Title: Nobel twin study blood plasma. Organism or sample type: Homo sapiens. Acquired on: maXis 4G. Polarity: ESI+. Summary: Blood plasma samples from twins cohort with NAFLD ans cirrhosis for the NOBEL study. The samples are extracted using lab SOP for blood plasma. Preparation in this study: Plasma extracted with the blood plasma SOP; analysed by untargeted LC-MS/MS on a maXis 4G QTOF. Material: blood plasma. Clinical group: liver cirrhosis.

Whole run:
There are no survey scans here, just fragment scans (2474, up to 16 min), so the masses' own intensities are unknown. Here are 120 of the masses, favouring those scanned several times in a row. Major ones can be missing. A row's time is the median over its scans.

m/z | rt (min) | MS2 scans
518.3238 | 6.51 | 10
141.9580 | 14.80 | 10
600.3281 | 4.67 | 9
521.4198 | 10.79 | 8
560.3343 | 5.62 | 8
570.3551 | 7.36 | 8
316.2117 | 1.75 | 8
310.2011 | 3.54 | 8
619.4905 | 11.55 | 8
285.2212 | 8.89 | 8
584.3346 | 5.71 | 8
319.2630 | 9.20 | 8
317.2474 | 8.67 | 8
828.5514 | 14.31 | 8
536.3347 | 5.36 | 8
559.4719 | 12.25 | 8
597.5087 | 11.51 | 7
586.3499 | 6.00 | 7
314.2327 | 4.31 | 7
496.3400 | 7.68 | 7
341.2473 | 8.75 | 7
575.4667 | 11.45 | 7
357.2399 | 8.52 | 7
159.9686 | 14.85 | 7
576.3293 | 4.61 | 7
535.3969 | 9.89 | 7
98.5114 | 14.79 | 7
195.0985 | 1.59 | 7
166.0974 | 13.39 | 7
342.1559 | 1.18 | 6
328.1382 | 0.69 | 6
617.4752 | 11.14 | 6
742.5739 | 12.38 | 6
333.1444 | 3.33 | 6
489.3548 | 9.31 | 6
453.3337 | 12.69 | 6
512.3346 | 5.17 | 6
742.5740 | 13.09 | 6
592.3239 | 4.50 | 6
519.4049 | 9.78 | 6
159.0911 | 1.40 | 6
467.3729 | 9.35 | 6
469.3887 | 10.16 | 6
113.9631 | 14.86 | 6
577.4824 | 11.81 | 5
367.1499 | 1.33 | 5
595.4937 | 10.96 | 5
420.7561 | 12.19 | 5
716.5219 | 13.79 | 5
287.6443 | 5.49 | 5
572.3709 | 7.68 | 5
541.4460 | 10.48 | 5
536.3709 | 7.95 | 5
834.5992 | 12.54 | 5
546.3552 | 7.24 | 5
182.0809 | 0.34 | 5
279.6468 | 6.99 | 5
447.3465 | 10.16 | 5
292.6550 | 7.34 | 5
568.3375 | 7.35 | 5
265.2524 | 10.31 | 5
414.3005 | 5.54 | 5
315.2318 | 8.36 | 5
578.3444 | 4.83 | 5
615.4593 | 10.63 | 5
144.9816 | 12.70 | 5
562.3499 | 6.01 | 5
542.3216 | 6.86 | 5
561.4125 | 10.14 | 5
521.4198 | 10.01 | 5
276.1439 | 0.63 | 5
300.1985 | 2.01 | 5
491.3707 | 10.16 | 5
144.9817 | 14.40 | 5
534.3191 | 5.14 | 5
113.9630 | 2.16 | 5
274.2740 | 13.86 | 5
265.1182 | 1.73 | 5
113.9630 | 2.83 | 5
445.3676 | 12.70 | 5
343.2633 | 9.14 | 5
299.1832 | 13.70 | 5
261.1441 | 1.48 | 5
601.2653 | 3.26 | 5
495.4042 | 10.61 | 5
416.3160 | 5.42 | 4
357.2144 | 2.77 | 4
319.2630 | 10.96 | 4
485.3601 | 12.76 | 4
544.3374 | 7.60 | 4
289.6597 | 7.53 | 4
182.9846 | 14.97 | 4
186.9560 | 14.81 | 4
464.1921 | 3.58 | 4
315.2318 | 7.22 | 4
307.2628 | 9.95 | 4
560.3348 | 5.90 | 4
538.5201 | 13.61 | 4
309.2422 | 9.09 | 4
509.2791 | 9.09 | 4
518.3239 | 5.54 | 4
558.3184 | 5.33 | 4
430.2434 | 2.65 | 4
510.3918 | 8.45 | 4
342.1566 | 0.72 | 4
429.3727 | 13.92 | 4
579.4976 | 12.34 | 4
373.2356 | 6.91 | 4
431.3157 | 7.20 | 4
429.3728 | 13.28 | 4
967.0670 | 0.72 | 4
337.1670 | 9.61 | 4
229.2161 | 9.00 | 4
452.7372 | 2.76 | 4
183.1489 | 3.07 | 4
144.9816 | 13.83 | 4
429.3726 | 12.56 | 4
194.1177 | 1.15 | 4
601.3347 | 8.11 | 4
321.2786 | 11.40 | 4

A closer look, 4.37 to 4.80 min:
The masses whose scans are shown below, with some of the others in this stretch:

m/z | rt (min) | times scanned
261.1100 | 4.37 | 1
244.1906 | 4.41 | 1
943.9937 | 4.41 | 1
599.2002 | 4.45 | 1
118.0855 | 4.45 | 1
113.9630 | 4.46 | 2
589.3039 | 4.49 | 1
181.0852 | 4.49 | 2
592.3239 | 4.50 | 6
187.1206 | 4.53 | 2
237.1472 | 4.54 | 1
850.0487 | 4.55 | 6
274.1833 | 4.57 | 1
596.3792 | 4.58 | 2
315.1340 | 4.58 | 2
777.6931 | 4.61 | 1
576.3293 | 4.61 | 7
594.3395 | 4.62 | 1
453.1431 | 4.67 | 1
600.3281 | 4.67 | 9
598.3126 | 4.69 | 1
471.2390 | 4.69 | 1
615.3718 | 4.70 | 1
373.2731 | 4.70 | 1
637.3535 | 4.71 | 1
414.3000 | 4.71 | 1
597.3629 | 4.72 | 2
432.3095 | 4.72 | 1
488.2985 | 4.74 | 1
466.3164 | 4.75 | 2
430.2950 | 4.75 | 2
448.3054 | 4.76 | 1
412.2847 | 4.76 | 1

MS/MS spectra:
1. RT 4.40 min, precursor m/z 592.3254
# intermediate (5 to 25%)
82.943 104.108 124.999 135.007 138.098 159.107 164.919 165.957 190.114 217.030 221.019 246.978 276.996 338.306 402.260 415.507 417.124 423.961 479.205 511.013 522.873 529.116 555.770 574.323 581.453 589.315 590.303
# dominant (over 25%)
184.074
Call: Assigned ions: 479.205 C21H36O10P+, 124.999 C2H6O4P+. Ion formula probably C28H51NO10P+.

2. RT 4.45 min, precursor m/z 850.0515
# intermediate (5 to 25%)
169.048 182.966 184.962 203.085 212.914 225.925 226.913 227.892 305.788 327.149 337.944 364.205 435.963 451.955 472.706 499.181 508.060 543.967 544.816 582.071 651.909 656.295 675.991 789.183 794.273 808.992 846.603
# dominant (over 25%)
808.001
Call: Precursor loses C3H6 to 808.001. Formula: undetermined. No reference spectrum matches.

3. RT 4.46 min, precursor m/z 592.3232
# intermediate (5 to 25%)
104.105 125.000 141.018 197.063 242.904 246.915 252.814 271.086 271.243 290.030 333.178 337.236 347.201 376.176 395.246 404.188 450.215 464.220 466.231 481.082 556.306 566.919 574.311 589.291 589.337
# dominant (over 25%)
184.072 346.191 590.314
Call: Precursor loses H2O to 574.311. Assigned ions: 574.311 C28H49NO9P+, 184.072 C5H15NO4P+, 125.000 C2H6O4P+. Ion C28H51NO10P+, likely [M+H]+ of C28H50NO10P; structure open.

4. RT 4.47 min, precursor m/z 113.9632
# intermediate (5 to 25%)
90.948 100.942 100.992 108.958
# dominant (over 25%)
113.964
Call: Reads as inorganic or metal-containing ion.

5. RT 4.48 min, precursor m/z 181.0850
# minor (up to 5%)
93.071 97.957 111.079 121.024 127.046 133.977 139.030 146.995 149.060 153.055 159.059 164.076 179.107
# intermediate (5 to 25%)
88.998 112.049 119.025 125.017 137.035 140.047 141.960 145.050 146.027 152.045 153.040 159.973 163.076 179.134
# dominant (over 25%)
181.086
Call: Ion formula C10H13O3+; adduct and structure open. This scan alone may not settle the call.

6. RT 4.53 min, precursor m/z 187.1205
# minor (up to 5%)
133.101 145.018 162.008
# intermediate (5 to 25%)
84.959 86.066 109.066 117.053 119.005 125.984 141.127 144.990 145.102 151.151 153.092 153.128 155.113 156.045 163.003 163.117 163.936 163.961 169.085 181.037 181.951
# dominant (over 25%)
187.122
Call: By mass alone: 141.127 C9H17O+, 133.101 C10H13+. Formula: undetermined. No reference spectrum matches.

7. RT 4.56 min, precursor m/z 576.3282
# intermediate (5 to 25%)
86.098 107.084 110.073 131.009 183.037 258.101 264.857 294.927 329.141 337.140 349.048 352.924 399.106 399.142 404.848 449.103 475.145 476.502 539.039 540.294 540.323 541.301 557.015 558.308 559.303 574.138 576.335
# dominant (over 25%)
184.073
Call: A weak lead: LPC 20:4;O2, C28H50NO9P, [M+H]+. This scan alone may not settle the call.

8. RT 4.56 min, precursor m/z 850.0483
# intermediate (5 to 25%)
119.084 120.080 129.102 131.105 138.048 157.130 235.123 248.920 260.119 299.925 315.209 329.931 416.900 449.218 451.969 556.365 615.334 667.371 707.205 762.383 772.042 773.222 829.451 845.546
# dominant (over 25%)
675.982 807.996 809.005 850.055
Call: By mass alone: 129.102 C6H13N2O+, 120.080 C8H10N+. Formula: undetermined. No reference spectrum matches.

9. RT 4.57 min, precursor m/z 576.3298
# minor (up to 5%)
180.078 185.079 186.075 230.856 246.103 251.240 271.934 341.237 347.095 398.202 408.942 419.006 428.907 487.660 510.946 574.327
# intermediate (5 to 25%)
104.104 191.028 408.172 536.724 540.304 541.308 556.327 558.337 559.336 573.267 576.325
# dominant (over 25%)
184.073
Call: Assigned product ions: 184.073 C5H15NO4P+, 180.078 C6H15NO3P+. Ion formula probably C28H51NO9P+.

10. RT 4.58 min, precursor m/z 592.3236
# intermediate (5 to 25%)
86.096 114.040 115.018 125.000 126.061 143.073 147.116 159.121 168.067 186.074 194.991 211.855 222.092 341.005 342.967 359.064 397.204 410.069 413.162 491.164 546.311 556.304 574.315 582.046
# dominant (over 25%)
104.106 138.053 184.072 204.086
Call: Fragments: 204.086 C8H14NO5+, 184.072 C5H15NO4P+. Ion formula probably C28H51NO10P+.
Structure candidates for C28H50NO10P [M+H]+, most likely first:
2-(prostaglandin H2)-glycero-3-phosphocholine, CCCCCC(O)C=CC1C2CC(OO2)C1CC=CCCCC(=O)OC(CO)COP(=O)([O-])OCC[N+](C)(C)C: 39%
2-(prostaglandin E2)-glycero-3-phosphocholine, CCCCCC(O)C=CC1C(O)CC(=O)C1CC=CCCCC(=O)OC(CO)COP(=O)([O-])OCC[N+](C)(C)C: 19%
none of these: 42%

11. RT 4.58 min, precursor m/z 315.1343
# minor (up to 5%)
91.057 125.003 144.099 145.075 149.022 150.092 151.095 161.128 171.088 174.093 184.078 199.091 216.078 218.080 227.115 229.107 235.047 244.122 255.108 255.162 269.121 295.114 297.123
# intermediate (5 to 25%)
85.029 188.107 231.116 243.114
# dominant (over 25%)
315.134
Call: Precursor loses H2O to 297.123. Ion formula probably C17H19N2O4+. This scan alone may not settle the call.

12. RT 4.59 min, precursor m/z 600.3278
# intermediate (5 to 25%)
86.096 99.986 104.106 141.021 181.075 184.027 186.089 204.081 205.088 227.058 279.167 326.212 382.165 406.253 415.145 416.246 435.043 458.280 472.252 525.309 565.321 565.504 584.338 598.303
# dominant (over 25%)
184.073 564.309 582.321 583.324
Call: Ion formula probably C30H51NO9P+.

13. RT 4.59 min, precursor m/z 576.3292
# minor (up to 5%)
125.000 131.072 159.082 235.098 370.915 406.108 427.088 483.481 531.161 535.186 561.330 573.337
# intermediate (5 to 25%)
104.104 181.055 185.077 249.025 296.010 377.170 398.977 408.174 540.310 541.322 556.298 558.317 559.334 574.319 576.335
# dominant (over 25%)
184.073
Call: Precursor loses H2O to 558.317. Ion C28H51NO9P+, likely [M+H]+ of C28H50NO9P; structure open.

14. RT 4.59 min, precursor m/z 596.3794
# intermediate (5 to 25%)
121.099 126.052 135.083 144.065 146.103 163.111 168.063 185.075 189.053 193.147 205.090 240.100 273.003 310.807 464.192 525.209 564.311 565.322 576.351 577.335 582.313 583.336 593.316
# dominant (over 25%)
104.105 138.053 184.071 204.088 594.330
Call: By mass alone: 163.111 C11H15O+, 144.065 C6H10NO3+. Formula: undetermined. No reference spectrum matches.

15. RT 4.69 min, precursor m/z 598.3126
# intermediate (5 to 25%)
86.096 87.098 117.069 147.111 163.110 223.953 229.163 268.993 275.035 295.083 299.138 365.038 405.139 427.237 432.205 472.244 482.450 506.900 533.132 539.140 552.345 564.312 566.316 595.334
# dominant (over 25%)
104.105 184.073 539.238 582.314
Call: Appears at about the same time as scan 7, and the two masses fit one molecule, C28H50NO9P, as [M+H]+ there and [M+Na]+ here. That would make the ion C28H50NNaO9P+.

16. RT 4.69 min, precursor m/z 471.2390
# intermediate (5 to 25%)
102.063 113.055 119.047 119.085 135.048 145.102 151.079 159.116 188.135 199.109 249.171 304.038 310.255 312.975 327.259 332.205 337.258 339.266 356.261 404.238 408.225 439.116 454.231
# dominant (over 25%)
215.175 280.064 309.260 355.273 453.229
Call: Ion formula probably C24H39O7S+. This scan alone may not settle the call. Some main peaks are unassigned, so the spectrum may be mixed.

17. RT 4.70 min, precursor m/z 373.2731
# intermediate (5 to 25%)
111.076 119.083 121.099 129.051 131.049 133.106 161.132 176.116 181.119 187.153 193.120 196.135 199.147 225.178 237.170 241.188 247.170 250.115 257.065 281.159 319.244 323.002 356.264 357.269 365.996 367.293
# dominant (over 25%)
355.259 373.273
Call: Assigned product ions: 199.147 C15H19+, 161.132 C12H17+, 131.049 C9H7O+. Ion formula C24H37O3+; adduct and structure open.

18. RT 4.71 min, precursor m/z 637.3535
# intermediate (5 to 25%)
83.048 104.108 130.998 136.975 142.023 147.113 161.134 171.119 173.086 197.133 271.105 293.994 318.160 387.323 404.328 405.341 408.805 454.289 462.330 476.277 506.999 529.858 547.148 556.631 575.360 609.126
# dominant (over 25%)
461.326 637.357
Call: Ion C32H54NaO11+, likely [M+Na]+ of C32H54O11; structure open. This scan alone may not settle the call.

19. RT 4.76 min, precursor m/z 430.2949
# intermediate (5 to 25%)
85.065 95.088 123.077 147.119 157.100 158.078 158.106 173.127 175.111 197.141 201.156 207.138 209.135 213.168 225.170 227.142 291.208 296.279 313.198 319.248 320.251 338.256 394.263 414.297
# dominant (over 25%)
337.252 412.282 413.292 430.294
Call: Assigned ions: 412.282 C26H38NO3+, 337.252 C24H33O+, 227.142 C16H19O+. [M+H-2H2O]+ of C26H43NO6; best candidate, uncertain: glycocholic acid, CC(CCC(=O)NCC(=O)O)C1CCC2C3C(O)CC4CC(O)CCC4(C)C3CC(O)C12C. Class: Steroids and steroid derivatives.
Structure candidates for C26H43NO6 [M+H-2H2O]+, most likely first:
glycocholic acid, CC(CCC(=O)NCC(=O)O)C1CCC2C3C(O)CC4CC(O)CCC4(C)C3CC(O)C12C: 69%
CC(CCC(=O)NCC(=O)O)C1CCC2C3(O)CCC4CC(O)CCC4(C)C3CC(O)C12C: 3%
none of these: 28%

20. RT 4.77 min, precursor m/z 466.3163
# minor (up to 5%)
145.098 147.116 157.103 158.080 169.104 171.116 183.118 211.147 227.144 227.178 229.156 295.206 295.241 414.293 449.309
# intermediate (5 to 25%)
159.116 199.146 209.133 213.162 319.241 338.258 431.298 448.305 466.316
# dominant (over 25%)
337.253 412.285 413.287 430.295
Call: Appears at about the same time as scan 19, and together they fit one molecule, C26H43NO6, as [M+H-2H2O]+ there and [M+H]+ here. [M+H]+ of glycocholic acid (C26H43NO6); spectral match. C1(O)CCC2(C)C(C1)CC(O)C1C2CC(O)C2(C)C(C(C)CCC(=O)NCC(=O)O)CCC12

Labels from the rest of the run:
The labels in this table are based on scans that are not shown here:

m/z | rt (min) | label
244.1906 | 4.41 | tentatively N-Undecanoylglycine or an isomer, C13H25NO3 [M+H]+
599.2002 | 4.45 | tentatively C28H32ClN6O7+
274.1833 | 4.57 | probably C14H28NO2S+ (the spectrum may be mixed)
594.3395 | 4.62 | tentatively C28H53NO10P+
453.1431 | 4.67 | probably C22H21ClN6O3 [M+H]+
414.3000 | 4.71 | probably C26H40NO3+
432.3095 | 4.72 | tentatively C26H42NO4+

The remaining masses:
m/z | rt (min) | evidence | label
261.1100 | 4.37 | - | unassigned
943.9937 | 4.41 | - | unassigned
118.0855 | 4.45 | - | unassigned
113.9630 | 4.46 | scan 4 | probably an inorganic or metal-containing ion
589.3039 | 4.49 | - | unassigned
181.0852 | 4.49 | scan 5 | probably C10H13O3+
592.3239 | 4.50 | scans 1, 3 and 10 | probably C28H50NO10P [M+H]+
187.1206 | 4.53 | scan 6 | unassigned
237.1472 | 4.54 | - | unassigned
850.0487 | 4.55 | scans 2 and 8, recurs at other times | unassigned (perhaps background, or a peak's tail)
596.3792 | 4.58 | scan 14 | unassigned
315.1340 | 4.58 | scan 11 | tentatively C17H19N2O4+
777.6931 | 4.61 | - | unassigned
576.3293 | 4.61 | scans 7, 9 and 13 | tentatively LPC 20:4;O2, C28H50NO9P [M+H]+
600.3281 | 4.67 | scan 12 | tentatively C30H51NO9P+
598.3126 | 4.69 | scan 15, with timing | probably [M+Na]+ of the molecule that gives 576.3293 (tentatively LPC 20:4;O2)
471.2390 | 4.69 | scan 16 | tentatively C24H39O7S+ (the spectrum may be mixed)
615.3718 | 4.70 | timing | probably [M+H]+ of the molecule that gives 637.3535 (C32H54O11)
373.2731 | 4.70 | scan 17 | probably C24H37O3+
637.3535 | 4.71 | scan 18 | probably C32H54O11 [M+Na]+
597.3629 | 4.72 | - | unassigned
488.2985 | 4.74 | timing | probably [M+Na]+ of the molecule that gives 466.3164 (putatively glycocholic acid)
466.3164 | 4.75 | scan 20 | putatively glycocholic acid, C26H43NO6 [M+H]+
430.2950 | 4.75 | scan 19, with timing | probably [M+H-2H2O]+ of the molecule that gives 466.3164 (putatively glycocholic acid)
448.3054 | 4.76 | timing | probably [M+H-H2O]+ of the molecule that gives 466.3164 (putatively glycocholic acid)
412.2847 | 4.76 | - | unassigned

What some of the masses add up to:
- At 4.61 min, 2 masses probably come from one molecule, tentatively LPC 20:4;O2 (C28H50NO9P): 576.3293 [M+H]+ and 598.3126 [M+Na]+.
- At 4.71 min, 2 masses probably come from one molecule, C32H54O11: 637.3535 [M+Na]+ and 615.3718 [M+H]+.
- At 4.75 min, 4 masses probably come from one molecule, putatively glycocholic acid (C26H43NO6): 466.3164 [M+H]+, 488.2985 [M+Na]+, 448.3054 [M+H-H2O]+ and 430.2950 [M+H-2H2O]+.